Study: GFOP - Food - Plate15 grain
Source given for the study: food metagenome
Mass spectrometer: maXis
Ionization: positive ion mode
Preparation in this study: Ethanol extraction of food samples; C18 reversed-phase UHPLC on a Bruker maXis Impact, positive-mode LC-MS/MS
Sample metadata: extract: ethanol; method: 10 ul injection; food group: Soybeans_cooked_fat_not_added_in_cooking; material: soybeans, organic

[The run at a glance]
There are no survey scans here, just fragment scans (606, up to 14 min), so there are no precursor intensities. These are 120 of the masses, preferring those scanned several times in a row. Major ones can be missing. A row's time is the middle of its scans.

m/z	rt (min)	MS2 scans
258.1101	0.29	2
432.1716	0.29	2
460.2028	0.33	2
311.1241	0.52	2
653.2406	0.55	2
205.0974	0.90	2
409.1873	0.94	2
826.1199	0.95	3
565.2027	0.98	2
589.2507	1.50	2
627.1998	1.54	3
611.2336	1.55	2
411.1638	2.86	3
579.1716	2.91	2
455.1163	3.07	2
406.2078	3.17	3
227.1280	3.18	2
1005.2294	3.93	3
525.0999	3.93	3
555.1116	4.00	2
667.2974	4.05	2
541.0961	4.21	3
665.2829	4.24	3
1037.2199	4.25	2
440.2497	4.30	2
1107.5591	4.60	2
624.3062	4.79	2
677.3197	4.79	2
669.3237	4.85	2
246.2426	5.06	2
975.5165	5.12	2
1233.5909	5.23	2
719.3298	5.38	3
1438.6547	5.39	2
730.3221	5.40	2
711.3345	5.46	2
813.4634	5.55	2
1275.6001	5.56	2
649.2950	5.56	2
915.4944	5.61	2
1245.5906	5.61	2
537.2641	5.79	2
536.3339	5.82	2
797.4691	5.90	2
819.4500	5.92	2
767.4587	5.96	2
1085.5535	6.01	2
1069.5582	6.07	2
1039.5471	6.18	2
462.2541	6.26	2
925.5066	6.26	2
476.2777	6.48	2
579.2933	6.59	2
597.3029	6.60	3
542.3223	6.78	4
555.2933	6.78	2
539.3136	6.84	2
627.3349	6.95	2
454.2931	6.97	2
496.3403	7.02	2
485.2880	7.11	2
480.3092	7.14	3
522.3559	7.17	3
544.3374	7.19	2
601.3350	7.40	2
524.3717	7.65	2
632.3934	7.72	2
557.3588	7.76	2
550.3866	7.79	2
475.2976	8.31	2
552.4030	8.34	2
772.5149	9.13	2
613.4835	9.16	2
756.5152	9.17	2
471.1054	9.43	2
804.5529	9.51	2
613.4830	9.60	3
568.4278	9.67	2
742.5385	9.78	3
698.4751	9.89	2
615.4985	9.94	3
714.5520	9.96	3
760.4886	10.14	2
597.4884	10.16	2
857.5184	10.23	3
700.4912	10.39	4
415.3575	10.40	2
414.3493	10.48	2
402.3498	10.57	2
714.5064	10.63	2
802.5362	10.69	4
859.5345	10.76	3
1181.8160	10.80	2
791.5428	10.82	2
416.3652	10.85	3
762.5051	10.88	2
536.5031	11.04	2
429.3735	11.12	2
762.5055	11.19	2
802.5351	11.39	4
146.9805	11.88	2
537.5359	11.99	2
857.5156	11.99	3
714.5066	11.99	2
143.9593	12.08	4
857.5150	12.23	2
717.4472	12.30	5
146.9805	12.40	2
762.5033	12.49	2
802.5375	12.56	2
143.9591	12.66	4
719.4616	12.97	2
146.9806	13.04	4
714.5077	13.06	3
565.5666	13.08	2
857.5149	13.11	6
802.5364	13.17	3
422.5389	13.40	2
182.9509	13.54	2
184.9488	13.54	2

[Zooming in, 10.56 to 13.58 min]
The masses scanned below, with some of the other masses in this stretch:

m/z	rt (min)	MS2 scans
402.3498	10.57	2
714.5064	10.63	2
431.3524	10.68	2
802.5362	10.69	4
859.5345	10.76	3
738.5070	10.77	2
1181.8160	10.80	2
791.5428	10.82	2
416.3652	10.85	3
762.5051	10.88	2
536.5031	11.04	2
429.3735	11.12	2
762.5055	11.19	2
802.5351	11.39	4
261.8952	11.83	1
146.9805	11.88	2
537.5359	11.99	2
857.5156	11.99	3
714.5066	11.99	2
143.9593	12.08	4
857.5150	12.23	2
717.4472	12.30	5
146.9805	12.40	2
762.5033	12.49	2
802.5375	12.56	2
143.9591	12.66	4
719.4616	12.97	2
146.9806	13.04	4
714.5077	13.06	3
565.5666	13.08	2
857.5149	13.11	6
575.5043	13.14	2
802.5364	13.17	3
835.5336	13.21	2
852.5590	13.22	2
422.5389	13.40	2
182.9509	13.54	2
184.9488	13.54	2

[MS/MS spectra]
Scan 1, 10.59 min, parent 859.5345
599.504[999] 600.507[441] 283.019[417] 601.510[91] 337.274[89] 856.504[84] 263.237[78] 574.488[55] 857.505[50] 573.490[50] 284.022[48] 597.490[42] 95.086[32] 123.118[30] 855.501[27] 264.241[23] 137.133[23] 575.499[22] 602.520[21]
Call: A weak lead: PI 36:4, C45H79O13P, [M+H]+. (p = 0.59).
Annotated peaks: m/z 263.237 C18H31O+ | m/z 337.274 C21H37O3+ | m/z 573.490 C37H65O4+ | m/z 597.490 C39H65O4+ | m/z 599.504 C39H67O4+

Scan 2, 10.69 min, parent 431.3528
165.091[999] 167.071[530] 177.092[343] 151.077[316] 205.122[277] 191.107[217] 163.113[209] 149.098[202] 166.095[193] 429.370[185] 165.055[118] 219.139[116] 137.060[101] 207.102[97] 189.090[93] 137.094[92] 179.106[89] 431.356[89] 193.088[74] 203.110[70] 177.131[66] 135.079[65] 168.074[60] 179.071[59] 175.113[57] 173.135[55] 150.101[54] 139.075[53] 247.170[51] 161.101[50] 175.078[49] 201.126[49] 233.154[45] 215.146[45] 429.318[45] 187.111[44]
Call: Best ion formula, uncertain: C28H47O3+. This scan alone may not settle the call. (p = 0.70).
Annotated peaks: m/z 137.060 C8H9O2+ | m/z 139.075 C8H11O2+ | m/z 165.055 C9H9O3+ | m/z 165.091 C10H13O2+ | m/z 167.071 C9H11O3+ | m/z 175.113 C12H15O+ | m/z 177.092 C11H13O2+ | m/z 179.071 C10H11O3+ | m/z 187.111 C13H15O+ | m/z 191.107 C12H15O2+ | m/z 205.122 C13H17O2+ | m/z 207.102 C12H15O3+ | m/z 219.139 C14H19O2+ | m/z 233.154 C15H21O2+ | m/z 247.170 C16H23O2+ | m/z 431.356 precursor
Possible structures for C28H46O3 [M+H]+ (probability): CC1=C(C)C2=C(CCC(C)(CCCC(C)CCCC(C)CCCC(C)C)O2)C(=O)C1=O: 7% | CC(=CCC1=C(O)C(C)=C(C)C(=O)C1=O)CCCC(C)CCCC(C)CCCC(C)C: 4% | Cc1c(O)cc2c(c1C)OC(C)(CCCC(C)CCCC(C)CCCC(C)C)CC2=O: 3% | something else: 86%

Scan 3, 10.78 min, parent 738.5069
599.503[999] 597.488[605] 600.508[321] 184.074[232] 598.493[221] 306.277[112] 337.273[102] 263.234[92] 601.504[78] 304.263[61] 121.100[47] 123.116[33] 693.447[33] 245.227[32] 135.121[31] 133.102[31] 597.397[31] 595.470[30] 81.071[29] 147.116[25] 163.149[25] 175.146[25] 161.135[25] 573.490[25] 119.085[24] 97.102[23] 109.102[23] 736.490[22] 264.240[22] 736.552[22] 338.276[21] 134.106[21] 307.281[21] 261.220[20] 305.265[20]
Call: Best ion formula, uncertain: C39H74NNaO8P+. This scan alone may not settle the call. (p = 0.86).
Annotated peaks: m/z 304.263 C20H34NO+ | m/z 306.277 C18H37NNaO+ | m/z 337.273 C19H38NaO3+ | m/z 599.503 C37H68NaO4+

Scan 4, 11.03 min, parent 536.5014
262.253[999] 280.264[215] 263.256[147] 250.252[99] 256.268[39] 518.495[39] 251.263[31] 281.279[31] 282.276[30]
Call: A weak lead: Cer 34:2;O2, C34H65NO3, [M+H]+. (p = 0.54).
Annotated peaks: m/z 262.253 C18H32N+ | m/z 280.264 C18H34NO+

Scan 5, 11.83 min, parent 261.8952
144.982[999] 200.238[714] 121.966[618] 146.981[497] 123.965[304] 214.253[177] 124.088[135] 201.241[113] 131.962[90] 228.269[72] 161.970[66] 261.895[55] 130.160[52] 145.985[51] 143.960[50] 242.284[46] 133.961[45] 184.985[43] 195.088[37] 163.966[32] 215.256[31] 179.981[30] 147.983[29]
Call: Reads as inorganic or metal-containing ion. (p = 0.65)

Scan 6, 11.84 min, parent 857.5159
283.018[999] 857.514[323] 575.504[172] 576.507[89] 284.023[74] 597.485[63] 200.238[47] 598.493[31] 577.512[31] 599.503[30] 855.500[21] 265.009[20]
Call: Composition C43H79NaO13P+; not identified further.

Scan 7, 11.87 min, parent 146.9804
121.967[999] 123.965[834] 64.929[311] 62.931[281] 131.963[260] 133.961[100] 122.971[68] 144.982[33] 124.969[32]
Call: Reads as inorganic or metal-containing ion. (p = 0.80)

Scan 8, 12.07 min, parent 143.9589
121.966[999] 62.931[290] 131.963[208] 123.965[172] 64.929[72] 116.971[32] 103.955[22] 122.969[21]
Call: Reads as inorganic or metal-containing ion. (p = 0.80)

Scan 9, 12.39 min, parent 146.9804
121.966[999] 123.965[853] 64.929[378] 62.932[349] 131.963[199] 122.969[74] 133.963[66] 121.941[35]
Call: Reads as inorganic or metal-containing ion. (p = 0.80)

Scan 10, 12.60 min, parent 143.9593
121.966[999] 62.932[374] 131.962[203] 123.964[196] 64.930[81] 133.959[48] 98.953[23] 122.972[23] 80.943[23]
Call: Reads as inorganic or metal-containing ion. (p = 0.80)

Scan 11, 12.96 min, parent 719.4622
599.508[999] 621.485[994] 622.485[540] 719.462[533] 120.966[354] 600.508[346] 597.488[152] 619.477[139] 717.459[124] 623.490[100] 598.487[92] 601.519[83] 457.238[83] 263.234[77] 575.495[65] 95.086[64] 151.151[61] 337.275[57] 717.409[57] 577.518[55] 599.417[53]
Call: Best ion formula, uncertain: C39H69NaO8P+. Another ion of the same compound would help confirm this.

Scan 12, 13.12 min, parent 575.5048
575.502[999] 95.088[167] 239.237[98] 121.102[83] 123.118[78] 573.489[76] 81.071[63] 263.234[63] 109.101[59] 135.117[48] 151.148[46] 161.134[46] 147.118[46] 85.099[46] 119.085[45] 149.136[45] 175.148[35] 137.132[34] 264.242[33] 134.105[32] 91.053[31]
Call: Best ion formula, uncertain: C37H67O4+.

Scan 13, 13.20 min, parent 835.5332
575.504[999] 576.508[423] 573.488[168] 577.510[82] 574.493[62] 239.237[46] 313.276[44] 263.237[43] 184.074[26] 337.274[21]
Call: A weak lead: PI 34:2, C43H79O13P, [M+H]+. (p = 0.63).
Annotated peaks: m/z 239.237 C16H31O+ | m/z 263.237 C18H31O+ | m/z 313.276 C19H37O3+ | m/z 573.488 C37H65O4+ | m/z 575.504 C37H67O4+

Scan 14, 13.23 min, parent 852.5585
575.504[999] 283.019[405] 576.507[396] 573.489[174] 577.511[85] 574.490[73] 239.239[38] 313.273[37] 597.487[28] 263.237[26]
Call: Appears at about the same time as scan 13, and the two masses fit one molecule, C43H79O13P, as [M+H]+ there and [M+NH4]+ here. So this ion is probably C43H83NO13P+.
Annotated peaks: m/z 573.489 C37H65O4+ | m/z 575.504 C37H67O4+

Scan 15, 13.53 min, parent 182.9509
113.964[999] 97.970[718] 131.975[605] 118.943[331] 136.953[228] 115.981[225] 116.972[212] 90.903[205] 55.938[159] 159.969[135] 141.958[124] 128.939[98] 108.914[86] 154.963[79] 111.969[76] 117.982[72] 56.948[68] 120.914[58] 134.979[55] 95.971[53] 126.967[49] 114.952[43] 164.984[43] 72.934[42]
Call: Reads as inorganic or metal-containing ion. (p = 0.80)

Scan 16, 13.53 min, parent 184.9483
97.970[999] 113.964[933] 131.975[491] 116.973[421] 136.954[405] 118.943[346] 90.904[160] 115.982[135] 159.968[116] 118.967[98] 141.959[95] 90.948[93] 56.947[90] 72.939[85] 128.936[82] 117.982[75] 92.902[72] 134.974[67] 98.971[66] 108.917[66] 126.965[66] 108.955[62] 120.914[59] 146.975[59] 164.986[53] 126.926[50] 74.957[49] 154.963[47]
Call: Reads as inorganic or metal-containing ion. (p = 0.80)

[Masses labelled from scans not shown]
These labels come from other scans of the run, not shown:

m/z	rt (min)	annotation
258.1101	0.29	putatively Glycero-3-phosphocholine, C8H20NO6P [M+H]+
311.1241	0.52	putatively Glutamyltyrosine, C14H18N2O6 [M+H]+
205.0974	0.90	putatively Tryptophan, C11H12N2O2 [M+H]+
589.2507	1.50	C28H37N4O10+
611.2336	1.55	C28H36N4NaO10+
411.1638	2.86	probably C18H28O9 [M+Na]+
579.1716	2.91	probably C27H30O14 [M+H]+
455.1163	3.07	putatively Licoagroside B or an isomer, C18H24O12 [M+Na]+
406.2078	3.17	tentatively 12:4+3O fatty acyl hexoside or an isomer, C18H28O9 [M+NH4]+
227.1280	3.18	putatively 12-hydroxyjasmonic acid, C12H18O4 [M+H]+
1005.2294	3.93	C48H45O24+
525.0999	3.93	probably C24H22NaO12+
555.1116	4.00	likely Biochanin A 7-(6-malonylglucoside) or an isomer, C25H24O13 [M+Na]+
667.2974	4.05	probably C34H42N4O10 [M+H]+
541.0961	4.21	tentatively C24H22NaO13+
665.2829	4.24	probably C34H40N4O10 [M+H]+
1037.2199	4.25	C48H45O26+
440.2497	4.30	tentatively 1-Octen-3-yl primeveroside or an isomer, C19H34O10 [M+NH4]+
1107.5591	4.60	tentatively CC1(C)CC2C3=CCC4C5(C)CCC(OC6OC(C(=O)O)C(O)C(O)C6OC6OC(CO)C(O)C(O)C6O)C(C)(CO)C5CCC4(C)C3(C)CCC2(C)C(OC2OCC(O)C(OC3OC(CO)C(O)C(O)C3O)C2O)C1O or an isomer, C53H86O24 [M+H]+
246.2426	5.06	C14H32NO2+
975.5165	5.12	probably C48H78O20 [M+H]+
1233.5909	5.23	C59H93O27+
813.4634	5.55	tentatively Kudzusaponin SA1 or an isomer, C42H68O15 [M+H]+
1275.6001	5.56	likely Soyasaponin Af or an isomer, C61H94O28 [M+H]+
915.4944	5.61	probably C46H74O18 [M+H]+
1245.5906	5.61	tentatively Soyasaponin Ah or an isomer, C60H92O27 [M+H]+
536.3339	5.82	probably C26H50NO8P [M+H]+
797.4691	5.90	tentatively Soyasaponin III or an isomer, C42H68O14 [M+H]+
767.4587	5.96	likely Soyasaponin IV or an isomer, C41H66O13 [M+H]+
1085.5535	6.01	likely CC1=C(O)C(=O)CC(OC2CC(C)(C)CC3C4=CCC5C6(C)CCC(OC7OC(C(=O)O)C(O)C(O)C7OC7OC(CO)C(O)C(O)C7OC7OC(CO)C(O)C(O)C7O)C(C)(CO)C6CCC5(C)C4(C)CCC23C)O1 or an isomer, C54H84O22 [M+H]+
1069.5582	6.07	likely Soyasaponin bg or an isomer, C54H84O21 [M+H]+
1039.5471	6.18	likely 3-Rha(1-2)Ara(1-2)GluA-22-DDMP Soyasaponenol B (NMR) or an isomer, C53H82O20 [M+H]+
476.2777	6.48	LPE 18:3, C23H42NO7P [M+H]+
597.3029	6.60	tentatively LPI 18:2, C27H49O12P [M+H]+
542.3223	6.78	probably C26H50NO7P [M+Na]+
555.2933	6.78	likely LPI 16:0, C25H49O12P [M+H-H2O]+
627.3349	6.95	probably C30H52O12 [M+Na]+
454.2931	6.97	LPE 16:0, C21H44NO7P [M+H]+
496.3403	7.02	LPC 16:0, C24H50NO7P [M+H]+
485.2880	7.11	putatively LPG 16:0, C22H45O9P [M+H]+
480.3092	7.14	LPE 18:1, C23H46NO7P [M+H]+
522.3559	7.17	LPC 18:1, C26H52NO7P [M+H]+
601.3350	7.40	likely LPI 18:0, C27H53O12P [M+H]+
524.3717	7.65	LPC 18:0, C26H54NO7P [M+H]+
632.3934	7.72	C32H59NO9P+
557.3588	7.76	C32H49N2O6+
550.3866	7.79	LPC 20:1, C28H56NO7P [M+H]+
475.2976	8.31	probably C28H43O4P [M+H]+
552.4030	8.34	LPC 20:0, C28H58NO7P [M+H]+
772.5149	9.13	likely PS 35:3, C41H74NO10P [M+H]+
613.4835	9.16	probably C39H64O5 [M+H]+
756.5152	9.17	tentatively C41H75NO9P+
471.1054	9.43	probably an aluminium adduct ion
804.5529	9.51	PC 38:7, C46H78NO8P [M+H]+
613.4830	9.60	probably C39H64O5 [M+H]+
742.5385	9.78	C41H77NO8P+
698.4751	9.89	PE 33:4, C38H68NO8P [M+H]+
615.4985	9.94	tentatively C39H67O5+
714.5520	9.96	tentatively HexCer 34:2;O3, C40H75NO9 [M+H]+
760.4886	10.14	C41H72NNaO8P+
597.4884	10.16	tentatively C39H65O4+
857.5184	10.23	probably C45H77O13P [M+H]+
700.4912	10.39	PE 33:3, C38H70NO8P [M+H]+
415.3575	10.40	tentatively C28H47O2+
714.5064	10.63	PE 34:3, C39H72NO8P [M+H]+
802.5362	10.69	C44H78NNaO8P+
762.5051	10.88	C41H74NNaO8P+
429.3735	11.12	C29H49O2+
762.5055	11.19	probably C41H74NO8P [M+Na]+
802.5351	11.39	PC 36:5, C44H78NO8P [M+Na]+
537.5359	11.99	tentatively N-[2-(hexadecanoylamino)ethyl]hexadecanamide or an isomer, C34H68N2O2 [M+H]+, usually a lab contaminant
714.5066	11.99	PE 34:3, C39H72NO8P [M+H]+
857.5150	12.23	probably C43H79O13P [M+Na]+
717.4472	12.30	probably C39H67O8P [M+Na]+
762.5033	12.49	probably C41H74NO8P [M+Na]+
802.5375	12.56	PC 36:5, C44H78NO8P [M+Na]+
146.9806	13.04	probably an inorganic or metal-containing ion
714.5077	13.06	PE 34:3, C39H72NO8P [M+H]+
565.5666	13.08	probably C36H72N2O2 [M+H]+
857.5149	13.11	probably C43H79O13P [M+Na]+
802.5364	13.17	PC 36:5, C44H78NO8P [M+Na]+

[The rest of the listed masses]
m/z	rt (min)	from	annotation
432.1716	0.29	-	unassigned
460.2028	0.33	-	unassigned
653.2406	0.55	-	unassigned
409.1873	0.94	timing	probably [2M+H]+ of the molecule that gives 205.0974 (putatively Tryptophan)
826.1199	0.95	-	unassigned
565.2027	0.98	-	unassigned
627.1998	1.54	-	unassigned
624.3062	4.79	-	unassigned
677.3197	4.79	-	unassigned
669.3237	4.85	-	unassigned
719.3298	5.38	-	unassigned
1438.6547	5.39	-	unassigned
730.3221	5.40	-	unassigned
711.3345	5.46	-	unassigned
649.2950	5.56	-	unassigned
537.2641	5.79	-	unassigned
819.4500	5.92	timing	probably [M+Na]+ of the molecule that gives 797.4691 (tentatively Soyasaponin III or an isomer)
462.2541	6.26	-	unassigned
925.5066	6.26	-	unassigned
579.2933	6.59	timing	probably [M+H-H2O]+ of the molecule that gives 597.3029 (tentatively LPI 18:2)
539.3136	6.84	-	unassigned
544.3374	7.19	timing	probably [M+Na]+ of the molecule that gives 522.3559 (LPC 18:1)
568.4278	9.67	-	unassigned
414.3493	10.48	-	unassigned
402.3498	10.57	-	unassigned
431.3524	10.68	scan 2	tentatively C28H47O3+
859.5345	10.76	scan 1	tentatively PI 36:4, C45H79O13P [M+H]+
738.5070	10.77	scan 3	tentatively C39H74NNaO8P+
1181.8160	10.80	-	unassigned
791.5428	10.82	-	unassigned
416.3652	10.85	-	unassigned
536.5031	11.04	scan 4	tentatively Cer 34:2;O2, C34H65NO3 [M+H]+
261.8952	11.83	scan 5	probably an inorganic or metal-containing ion
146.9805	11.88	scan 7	probably an inorganic or metal-containing ion
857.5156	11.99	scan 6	probably C43H79NaO13P+
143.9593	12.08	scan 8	probably an inorganic or metal-containing ion
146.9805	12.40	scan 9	probably an inorganic or metal-containing ion
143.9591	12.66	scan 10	probably an inorganic or metal-containing ion
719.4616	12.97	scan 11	tentatively C39H69NaO8P+
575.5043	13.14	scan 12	tentatively C37H67O4+
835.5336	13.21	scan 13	tentatively PI 34:2, C43H79O13P [M+H]+
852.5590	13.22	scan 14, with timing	probably [M+NH4]+ of the molecule that gives 835.5336 (tentatively PI 34:2)
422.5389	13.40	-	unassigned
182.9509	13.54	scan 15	probably an inorganic or metal-containing ion
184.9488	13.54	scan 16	probably an inorganic or metal-containing ion

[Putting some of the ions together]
- At 0.90 min, 2 masses probably come from one molecule, putatively Tryptophan (C11H12N2O2): 205.0974 [M+H]+ and 409.1873 [2M+H]+.
- At 5.90 min, 2 masses probably come from one molecule, tentatively Soyasaponin III or an isomer (C42H68O14): 797.4691 [M+H]+ and 819.4500 [M+Na]+.
- At 6.60 min, 2 masses probably come from one molecule, tentatively LPI 18:2 (C27H49O12P): 597.3029 [M+H]+ and 579.2933 [M+H-H2O]+.
- At 7.17 min, 2 masses probably come from one molecule, LPC 18:1 (C26H52NO7P): 522.3559 [M+H]+ and 544.3374 [M+Na]+.
- At 13.21 min, 2 masses probably come from one molecule, tentatively PI 34:2 (C43H79O13P): 835.5336 [M+H]+ and 852.5590 [M+NH4]+.